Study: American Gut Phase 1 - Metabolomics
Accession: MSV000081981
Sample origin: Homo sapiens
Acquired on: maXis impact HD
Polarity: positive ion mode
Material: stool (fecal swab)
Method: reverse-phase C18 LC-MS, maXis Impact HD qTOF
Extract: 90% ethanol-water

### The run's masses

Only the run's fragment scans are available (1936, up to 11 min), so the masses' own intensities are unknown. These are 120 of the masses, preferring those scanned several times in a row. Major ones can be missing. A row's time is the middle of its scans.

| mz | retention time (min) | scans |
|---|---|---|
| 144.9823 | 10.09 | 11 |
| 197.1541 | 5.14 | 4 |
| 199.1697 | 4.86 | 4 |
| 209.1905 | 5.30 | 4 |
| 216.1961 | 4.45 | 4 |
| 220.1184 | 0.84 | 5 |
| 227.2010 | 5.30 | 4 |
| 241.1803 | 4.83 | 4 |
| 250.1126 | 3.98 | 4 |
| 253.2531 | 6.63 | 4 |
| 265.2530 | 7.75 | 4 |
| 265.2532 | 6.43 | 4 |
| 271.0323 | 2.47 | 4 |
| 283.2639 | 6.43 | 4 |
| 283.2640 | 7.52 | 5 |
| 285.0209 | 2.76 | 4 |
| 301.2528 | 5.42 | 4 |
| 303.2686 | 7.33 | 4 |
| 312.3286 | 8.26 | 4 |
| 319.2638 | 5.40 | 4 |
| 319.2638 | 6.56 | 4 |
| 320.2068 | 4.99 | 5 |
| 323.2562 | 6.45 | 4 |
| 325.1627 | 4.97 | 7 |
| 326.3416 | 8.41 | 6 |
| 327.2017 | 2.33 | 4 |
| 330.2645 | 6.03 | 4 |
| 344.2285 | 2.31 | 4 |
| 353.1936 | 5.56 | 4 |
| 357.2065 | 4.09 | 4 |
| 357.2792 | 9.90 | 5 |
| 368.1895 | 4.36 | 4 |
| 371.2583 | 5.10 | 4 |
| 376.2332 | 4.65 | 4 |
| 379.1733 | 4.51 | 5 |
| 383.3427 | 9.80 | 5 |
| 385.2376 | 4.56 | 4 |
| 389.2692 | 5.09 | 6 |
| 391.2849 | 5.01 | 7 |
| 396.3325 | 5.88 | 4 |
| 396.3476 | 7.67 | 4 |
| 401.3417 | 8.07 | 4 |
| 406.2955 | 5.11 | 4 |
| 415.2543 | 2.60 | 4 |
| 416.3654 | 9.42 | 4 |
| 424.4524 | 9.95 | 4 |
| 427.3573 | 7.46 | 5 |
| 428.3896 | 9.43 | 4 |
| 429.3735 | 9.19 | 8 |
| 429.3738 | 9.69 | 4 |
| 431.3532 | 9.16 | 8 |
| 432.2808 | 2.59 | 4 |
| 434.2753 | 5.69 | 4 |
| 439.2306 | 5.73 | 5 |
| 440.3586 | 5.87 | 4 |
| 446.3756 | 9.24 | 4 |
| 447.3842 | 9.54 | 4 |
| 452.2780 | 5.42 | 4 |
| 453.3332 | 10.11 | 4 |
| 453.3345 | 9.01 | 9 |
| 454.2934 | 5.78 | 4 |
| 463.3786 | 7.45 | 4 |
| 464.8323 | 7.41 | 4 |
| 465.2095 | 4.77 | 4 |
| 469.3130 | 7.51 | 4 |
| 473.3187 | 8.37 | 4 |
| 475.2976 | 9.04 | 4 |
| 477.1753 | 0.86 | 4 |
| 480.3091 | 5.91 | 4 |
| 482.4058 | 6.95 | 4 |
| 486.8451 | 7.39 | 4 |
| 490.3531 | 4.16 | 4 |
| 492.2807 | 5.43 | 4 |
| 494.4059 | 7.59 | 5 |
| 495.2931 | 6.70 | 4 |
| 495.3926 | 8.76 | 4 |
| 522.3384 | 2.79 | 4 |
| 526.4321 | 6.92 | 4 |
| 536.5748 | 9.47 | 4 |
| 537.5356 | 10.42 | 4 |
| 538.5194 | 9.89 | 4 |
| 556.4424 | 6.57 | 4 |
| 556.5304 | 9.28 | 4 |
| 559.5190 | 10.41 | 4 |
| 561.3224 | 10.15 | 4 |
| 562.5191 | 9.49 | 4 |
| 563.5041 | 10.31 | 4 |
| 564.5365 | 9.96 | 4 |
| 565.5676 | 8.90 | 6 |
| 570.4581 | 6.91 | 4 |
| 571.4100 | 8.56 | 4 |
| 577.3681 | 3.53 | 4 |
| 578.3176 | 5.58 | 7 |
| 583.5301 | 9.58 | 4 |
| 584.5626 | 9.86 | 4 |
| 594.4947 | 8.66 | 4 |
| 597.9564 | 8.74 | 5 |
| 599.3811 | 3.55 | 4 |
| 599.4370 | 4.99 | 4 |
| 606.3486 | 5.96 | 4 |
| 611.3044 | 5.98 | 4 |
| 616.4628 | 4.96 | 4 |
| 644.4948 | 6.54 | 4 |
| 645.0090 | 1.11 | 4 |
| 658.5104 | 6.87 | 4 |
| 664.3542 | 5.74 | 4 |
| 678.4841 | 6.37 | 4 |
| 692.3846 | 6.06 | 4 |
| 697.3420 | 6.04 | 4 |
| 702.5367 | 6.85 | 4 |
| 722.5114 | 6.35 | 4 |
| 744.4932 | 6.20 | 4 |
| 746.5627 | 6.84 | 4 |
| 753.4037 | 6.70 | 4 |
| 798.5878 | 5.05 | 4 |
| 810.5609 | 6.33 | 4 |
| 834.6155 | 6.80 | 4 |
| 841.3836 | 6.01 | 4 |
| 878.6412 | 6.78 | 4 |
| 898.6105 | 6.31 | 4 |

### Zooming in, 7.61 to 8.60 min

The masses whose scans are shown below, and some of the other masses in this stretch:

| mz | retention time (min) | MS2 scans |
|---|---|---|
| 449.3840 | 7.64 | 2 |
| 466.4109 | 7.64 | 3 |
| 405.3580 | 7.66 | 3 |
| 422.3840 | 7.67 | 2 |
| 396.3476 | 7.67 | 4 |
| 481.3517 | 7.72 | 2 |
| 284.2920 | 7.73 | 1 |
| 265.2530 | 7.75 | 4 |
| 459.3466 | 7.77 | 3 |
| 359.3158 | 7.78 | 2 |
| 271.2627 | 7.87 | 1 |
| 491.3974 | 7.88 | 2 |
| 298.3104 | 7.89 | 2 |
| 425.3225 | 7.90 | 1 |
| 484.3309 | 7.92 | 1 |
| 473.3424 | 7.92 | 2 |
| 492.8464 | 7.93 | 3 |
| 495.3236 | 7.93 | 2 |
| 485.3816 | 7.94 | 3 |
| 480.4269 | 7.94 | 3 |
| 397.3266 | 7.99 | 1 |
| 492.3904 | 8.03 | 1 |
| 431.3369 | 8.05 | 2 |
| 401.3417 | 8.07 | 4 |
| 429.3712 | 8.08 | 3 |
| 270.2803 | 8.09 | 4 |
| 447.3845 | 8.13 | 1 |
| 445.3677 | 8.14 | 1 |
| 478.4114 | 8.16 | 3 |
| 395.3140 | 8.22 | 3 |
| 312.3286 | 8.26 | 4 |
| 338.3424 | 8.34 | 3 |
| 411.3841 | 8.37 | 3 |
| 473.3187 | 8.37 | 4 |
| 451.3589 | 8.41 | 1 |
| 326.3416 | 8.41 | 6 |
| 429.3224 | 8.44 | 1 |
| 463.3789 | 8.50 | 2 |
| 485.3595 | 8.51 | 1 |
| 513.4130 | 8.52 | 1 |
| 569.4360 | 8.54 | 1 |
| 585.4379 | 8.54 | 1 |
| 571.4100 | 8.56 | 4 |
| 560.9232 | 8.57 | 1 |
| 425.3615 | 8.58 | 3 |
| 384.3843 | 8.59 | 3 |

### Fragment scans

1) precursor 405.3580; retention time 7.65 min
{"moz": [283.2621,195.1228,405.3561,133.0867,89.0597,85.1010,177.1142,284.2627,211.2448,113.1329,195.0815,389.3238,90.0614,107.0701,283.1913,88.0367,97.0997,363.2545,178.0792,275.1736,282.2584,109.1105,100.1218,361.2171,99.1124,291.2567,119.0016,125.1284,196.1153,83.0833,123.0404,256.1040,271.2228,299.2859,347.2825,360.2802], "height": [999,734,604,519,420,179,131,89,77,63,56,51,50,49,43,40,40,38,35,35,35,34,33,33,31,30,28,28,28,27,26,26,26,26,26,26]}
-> Tentative composition C23H49O5+. A better scan would help confirm this.
Peak assignments: 405.3561: C23H49O5+ (precursor); 195.1228: C8H19O5+; 113.1329: C8H17+; 107.0701: C4H11O3+; 85.1010: C6H13+
Candidates for C23H48O5 [M+H]+, with the chance of each: 2-[2-[2-(2-pentadecoxyethoxy)ethoxy]ethoxy]ethanol, CCCCCCCCCCCCCCCOCCOCCOCCOCCO: 0.29; 2-[2-[2-(2-pentadecan-8-yloxyethoxy)ethoxy]ethoxy]ethanol, CCCCCCCC(CCCCCCC)OCCOCCOCCOCCO: 0.03; other: 0.68

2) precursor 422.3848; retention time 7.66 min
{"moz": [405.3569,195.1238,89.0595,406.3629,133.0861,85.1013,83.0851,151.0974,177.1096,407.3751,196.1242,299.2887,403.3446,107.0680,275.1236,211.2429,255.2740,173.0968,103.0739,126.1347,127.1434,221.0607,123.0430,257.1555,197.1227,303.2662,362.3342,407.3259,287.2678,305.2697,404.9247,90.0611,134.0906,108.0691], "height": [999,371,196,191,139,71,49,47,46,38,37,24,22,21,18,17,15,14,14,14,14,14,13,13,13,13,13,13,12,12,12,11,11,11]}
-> [M+NH4]+ of C23H48O5; a weak lead is 2-[2-[2-(2-pentadecoxyethoxy)ethoxy]ethoxy]ethanol, CCCCCCCCCCCCCCCOCCOCCOCCOCCO or something close to it. Class: Organooxygen compounds.
Peak assignments: 405.3569: C23H49O5+; 195.1238: C8H19O5+; 151.0974: C6H15O4+; 85.1013: C6H13+; 83.0851: C6H11+

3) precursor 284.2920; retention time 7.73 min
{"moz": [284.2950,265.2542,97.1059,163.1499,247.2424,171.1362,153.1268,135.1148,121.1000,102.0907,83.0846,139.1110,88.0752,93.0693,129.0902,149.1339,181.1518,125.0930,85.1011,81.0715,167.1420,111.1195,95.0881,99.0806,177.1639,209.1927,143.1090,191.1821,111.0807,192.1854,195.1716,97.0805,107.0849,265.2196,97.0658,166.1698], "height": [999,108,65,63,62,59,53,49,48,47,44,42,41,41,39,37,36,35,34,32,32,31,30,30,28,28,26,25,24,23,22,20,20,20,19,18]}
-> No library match. Formula: undetermined.

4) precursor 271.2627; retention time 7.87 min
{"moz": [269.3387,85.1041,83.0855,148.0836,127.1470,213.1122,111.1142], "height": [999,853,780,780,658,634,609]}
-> Tentative composition C17H35O2+. A better scan would help confirm this.

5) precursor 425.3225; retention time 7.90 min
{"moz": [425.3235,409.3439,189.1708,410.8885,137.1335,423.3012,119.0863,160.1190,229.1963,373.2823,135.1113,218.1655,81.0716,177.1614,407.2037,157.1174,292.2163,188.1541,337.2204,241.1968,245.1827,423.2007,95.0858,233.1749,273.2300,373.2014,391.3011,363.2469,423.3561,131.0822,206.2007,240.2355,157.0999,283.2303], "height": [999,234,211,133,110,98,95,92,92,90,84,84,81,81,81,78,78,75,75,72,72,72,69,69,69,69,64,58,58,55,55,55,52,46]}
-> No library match. Formula: undetermined. Fragments with one fitting formula: 131.0822 C5H11N2O2+, 119.0863 C9H11+, 95.0858 C7H11+.

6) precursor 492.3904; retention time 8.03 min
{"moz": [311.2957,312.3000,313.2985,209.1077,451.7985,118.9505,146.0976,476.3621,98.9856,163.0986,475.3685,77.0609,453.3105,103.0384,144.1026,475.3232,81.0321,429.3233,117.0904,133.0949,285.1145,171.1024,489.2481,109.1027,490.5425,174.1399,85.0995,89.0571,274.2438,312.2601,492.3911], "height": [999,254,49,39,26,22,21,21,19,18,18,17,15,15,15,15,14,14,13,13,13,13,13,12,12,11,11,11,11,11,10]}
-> Ion C26H54NO7+, likely [M+NH4]+ of C26H50O7; structure open.
Peak assignments: 492.3911: C26H54NO7+ (precursor); 311.2957: C20H39O2+
Candidates for C26H50O7 [M+NH4]+, with the chance of each: 2-[2-[2-(2-octadecanoyloxyethoxy)ethoxy]ethoxy]acetic acid, CCCCCCCCCCCCCCCCCC(=O)OCCOCCOCCOCC(=O)O: 0.46; other: 0.54

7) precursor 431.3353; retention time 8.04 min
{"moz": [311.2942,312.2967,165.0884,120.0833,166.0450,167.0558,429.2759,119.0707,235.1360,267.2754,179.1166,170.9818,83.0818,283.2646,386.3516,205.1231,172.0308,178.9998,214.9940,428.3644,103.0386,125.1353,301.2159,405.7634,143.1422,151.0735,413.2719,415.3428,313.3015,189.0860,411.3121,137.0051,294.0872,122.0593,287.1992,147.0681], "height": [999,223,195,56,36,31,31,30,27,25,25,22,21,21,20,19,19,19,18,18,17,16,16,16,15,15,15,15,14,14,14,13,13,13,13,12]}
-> [M+H]+ of C24H46O6; a weak lead is Sorbitan stearate, CCCCCCCCCCCCCCCCCC(=O)OCC(O)C1OCC(O)C1O or something close to it.
Peak assignments: 311.2942: C20H39O2+
Candidates for C24H46O6 [M+H]+, with the chance of each: 2-[2-(2-octadecanoyloxyethoxy)ethoxy]acetic acid, CCCCCCCCCCCCCCCCCC(=O)OCCOCCOCC(=O)O: 0.24; Sorbitan stearate, CCCCCCCCCCCCCCCCCC(=O)OCC(O)C1OCC(O)C1O: 0.24; CC(C)CCCCCCCCCCCCCCC(=O)OCC(O)C1OCC(O)C1O: 0.03; other: 0.49

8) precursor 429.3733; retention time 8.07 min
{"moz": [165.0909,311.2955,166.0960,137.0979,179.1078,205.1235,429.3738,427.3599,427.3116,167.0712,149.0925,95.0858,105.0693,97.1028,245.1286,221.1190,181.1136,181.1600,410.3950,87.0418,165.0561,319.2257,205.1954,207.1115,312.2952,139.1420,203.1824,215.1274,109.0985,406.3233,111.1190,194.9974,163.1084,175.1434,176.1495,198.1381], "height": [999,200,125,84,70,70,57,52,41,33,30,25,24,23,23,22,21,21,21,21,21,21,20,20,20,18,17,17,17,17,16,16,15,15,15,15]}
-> The ion is C29H49O2+. A better scan would help confirm this.
Peak assignments: 429.3738: C29H49O2+ (precursor); 311.2955: C20H39O2+; 205.1235: C13H17O2+; 179.1078: C11H15O2+; 165.0909: C10H13O2+

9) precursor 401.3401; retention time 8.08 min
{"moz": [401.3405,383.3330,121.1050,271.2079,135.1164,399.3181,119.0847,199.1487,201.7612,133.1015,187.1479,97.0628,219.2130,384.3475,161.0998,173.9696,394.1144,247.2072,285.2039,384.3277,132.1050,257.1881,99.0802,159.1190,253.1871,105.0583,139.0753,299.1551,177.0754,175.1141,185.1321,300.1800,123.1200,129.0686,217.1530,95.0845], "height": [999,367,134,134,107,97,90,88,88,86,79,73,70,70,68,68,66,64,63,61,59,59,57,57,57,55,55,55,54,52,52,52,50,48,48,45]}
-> The ion is C27H45O2+. A better scan would help confirm this.

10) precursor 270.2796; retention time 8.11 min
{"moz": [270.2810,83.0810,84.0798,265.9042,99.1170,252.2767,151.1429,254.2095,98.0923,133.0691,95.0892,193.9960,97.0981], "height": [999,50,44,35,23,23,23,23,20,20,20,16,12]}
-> Tentative composition C17H36NO+.

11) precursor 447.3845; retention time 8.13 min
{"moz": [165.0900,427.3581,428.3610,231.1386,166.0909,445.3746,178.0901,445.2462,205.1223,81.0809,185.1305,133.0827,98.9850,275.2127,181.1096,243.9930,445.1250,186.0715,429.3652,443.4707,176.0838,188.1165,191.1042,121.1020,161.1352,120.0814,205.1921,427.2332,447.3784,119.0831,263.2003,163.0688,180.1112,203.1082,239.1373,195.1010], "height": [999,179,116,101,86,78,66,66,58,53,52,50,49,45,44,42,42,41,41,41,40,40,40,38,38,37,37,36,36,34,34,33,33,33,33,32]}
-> Tentative composition C29H51O3+.

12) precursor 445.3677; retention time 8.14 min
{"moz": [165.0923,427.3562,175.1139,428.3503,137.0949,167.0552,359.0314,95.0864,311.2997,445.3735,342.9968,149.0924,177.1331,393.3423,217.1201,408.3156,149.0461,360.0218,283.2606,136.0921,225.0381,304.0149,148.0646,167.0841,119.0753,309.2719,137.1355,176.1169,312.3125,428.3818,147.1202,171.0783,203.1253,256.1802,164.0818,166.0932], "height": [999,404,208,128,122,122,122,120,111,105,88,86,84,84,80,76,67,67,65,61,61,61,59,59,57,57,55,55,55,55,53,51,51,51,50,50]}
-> Tentative composition C29H49O3+.

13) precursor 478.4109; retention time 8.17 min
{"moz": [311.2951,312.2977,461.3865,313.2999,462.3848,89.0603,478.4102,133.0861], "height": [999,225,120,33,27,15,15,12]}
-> The ion is C26H56NO6+. Some main peaks are unassigned, so the spectrum may be mixed.

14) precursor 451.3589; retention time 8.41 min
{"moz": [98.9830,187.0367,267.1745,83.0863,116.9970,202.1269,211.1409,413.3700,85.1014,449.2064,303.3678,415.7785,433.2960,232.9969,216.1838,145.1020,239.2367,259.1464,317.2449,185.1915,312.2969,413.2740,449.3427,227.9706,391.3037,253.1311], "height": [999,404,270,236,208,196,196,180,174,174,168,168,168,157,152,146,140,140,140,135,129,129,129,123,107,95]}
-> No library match. Formula: undetermined. Fragments with one fitting formula: 145.1020 C11H13+, 85.1014 C6H13+.

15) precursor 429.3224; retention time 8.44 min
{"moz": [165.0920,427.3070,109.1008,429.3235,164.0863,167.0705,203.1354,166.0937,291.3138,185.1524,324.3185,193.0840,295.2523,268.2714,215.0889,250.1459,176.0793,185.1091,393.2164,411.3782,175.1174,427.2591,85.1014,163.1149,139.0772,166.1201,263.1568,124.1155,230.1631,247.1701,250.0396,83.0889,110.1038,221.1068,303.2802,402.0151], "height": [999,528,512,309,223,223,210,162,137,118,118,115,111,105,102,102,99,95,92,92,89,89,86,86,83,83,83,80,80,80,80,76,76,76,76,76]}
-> Tentative composition C24H45O6+. This spectrum alone may not be enough to confirm it.

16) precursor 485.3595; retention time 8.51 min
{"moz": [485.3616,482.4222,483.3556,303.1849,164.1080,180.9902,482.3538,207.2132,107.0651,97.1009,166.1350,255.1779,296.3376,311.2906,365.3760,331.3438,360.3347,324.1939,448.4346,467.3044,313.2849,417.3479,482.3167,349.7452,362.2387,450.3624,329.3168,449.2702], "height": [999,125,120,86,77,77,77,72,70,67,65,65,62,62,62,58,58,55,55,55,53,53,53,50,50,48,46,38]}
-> Tentative composition C29H50NaO4+. This ion alone may not settle the call.

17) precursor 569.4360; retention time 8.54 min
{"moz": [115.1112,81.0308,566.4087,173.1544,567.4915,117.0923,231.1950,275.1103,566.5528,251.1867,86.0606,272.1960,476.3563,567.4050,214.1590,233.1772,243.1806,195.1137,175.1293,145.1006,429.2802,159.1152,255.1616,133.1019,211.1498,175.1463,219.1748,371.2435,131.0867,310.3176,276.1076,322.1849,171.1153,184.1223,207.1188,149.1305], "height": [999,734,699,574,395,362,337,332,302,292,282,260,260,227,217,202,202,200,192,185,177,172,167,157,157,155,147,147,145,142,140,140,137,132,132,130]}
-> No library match. Formula: undetermined. Fragments with one fitting formula: 173.1544 C10H21O2+, 86.0606 C4H8NO+.

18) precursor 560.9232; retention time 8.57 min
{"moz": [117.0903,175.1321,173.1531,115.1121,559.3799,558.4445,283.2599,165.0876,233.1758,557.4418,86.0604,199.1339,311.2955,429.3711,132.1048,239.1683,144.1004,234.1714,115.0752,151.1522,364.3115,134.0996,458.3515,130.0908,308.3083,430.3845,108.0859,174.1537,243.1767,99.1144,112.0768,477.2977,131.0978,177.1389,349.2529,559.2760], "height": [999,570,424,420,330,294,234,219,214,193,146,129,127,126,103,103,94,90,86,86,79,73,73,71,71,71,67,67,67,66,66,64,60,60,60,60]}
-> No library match. Formula: undetermined. Fragments with one fitting formula: 115.1121 C7H15O+, 115.0752 C6H11O2+, 86.0604 C4H8NO+.

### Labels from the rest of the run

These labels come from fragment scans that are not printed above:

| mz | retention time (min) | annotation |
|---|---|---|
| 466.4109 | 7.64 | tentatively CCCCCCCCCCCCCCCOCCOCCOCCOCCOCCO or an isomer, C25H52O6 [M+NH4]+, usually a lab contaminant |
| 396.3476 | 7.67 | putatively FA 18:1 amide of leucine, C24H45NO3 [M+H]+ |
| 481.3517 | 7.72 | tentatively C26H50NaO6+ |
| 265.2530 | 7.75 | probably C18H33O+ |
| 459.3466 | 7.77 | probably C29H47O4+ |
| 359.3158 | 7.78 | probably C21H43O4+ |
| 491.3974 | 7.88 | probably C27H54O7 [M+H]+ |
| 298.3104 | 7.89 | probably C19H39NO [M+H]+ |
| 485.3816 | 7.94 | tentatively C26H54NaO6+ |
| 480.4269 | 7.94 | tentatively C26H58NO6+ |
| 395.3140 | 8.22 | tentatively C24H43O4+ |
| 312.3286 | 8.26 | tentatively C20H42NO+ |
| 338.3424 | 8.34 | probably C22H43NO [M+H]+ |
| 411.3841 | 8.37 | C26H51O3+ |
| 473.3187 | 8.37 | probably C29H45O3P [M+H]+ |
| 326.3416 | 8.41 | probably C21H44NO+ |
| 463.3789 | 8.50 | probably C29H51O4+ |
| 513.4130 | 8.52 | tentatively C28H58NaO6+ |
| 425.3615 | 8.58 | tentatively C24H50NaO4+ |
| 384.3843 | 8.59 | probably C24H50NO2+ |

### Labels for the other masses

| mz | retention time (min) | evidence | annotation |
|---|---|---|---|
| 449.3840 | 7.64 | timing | probably [M+H]+ of the molecule that gives 466.4109 (tentatively CCCCCCCCCCCCCCCOCCOCCOCCOCCOCCO or an isomer), usually a lab contaminant |
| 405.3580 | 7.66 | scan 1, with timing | probably [M+H]+ of the molecule that gives 422.3840 (C23H48O5), usually a lab contaminant |
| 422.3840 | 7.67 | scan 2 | tentatively 2-[2-[2-(2-pentadecoxyethoxy)ethoxy]ethoxy]ethanol or an isomer, C23H48O5 [M+NH4]+, usually a lab contaminant |
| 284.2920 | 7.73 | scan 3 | unknown |
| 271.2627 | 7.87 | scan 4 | tentatively C17H35O2+ |
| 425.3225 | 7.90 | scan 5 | unknown |
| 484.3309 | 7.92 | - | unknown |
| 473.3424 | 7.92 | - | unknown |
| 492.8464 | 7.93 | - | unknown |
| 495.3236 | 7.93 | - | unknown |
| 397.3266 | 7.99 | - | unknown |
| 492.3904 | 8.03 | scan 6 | probably C26H50O7 [M+NH4]+ |
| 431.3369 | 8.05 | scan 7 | tentatively Sorbitan stearate or an isomer, C24H46O6 [M+H]+, usually a lab contaminant |
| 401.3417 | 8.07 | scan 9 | probably C27H45O2+ |
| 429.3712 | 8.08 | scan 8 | probably C29H49O2+ |
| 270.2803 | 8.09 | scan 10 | tentatively C17H36NO+ |
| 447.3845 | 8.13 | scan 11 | tentatively C29H51O3+ |
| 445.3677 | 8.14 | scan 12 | tentatively C29H49O3+ |
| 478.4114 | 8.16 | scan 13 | probably C26H56NO6+ (the spectrum may be mixed) |
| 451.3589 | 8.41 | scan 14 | unknown |
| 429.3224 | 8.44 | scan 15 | tentatively C24H45O6+ |
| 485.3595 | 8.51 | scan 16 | tentatively C29H50NaO4+ |
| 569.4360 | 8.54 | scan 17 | unknown |
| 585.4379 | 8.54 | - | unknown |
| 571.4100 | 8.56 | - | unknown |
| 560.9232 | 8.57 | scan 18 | unknown |

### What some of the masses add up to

- At 7.64 min, 2 masses probably come from one molecule, tentatively CCCCCCCCCCCCCCCOCCOCCOCCOCCOCCO or an isomer (C25H52O6), usually a lab contaminant: 466.4109 [M+NH4]+ and 449.3840 [M+H]+.
- At 7.67 min, 2 masses probably come from one molecule, tentatively 2-[2-[2-(2-pentadecoxyethoxy)ethoxy]ethoxy]ethanol or an isomer (C23H48O5), usually a lab contaminant: 422.3840 [M+NH4]+ and 405.3580 [M+H]+.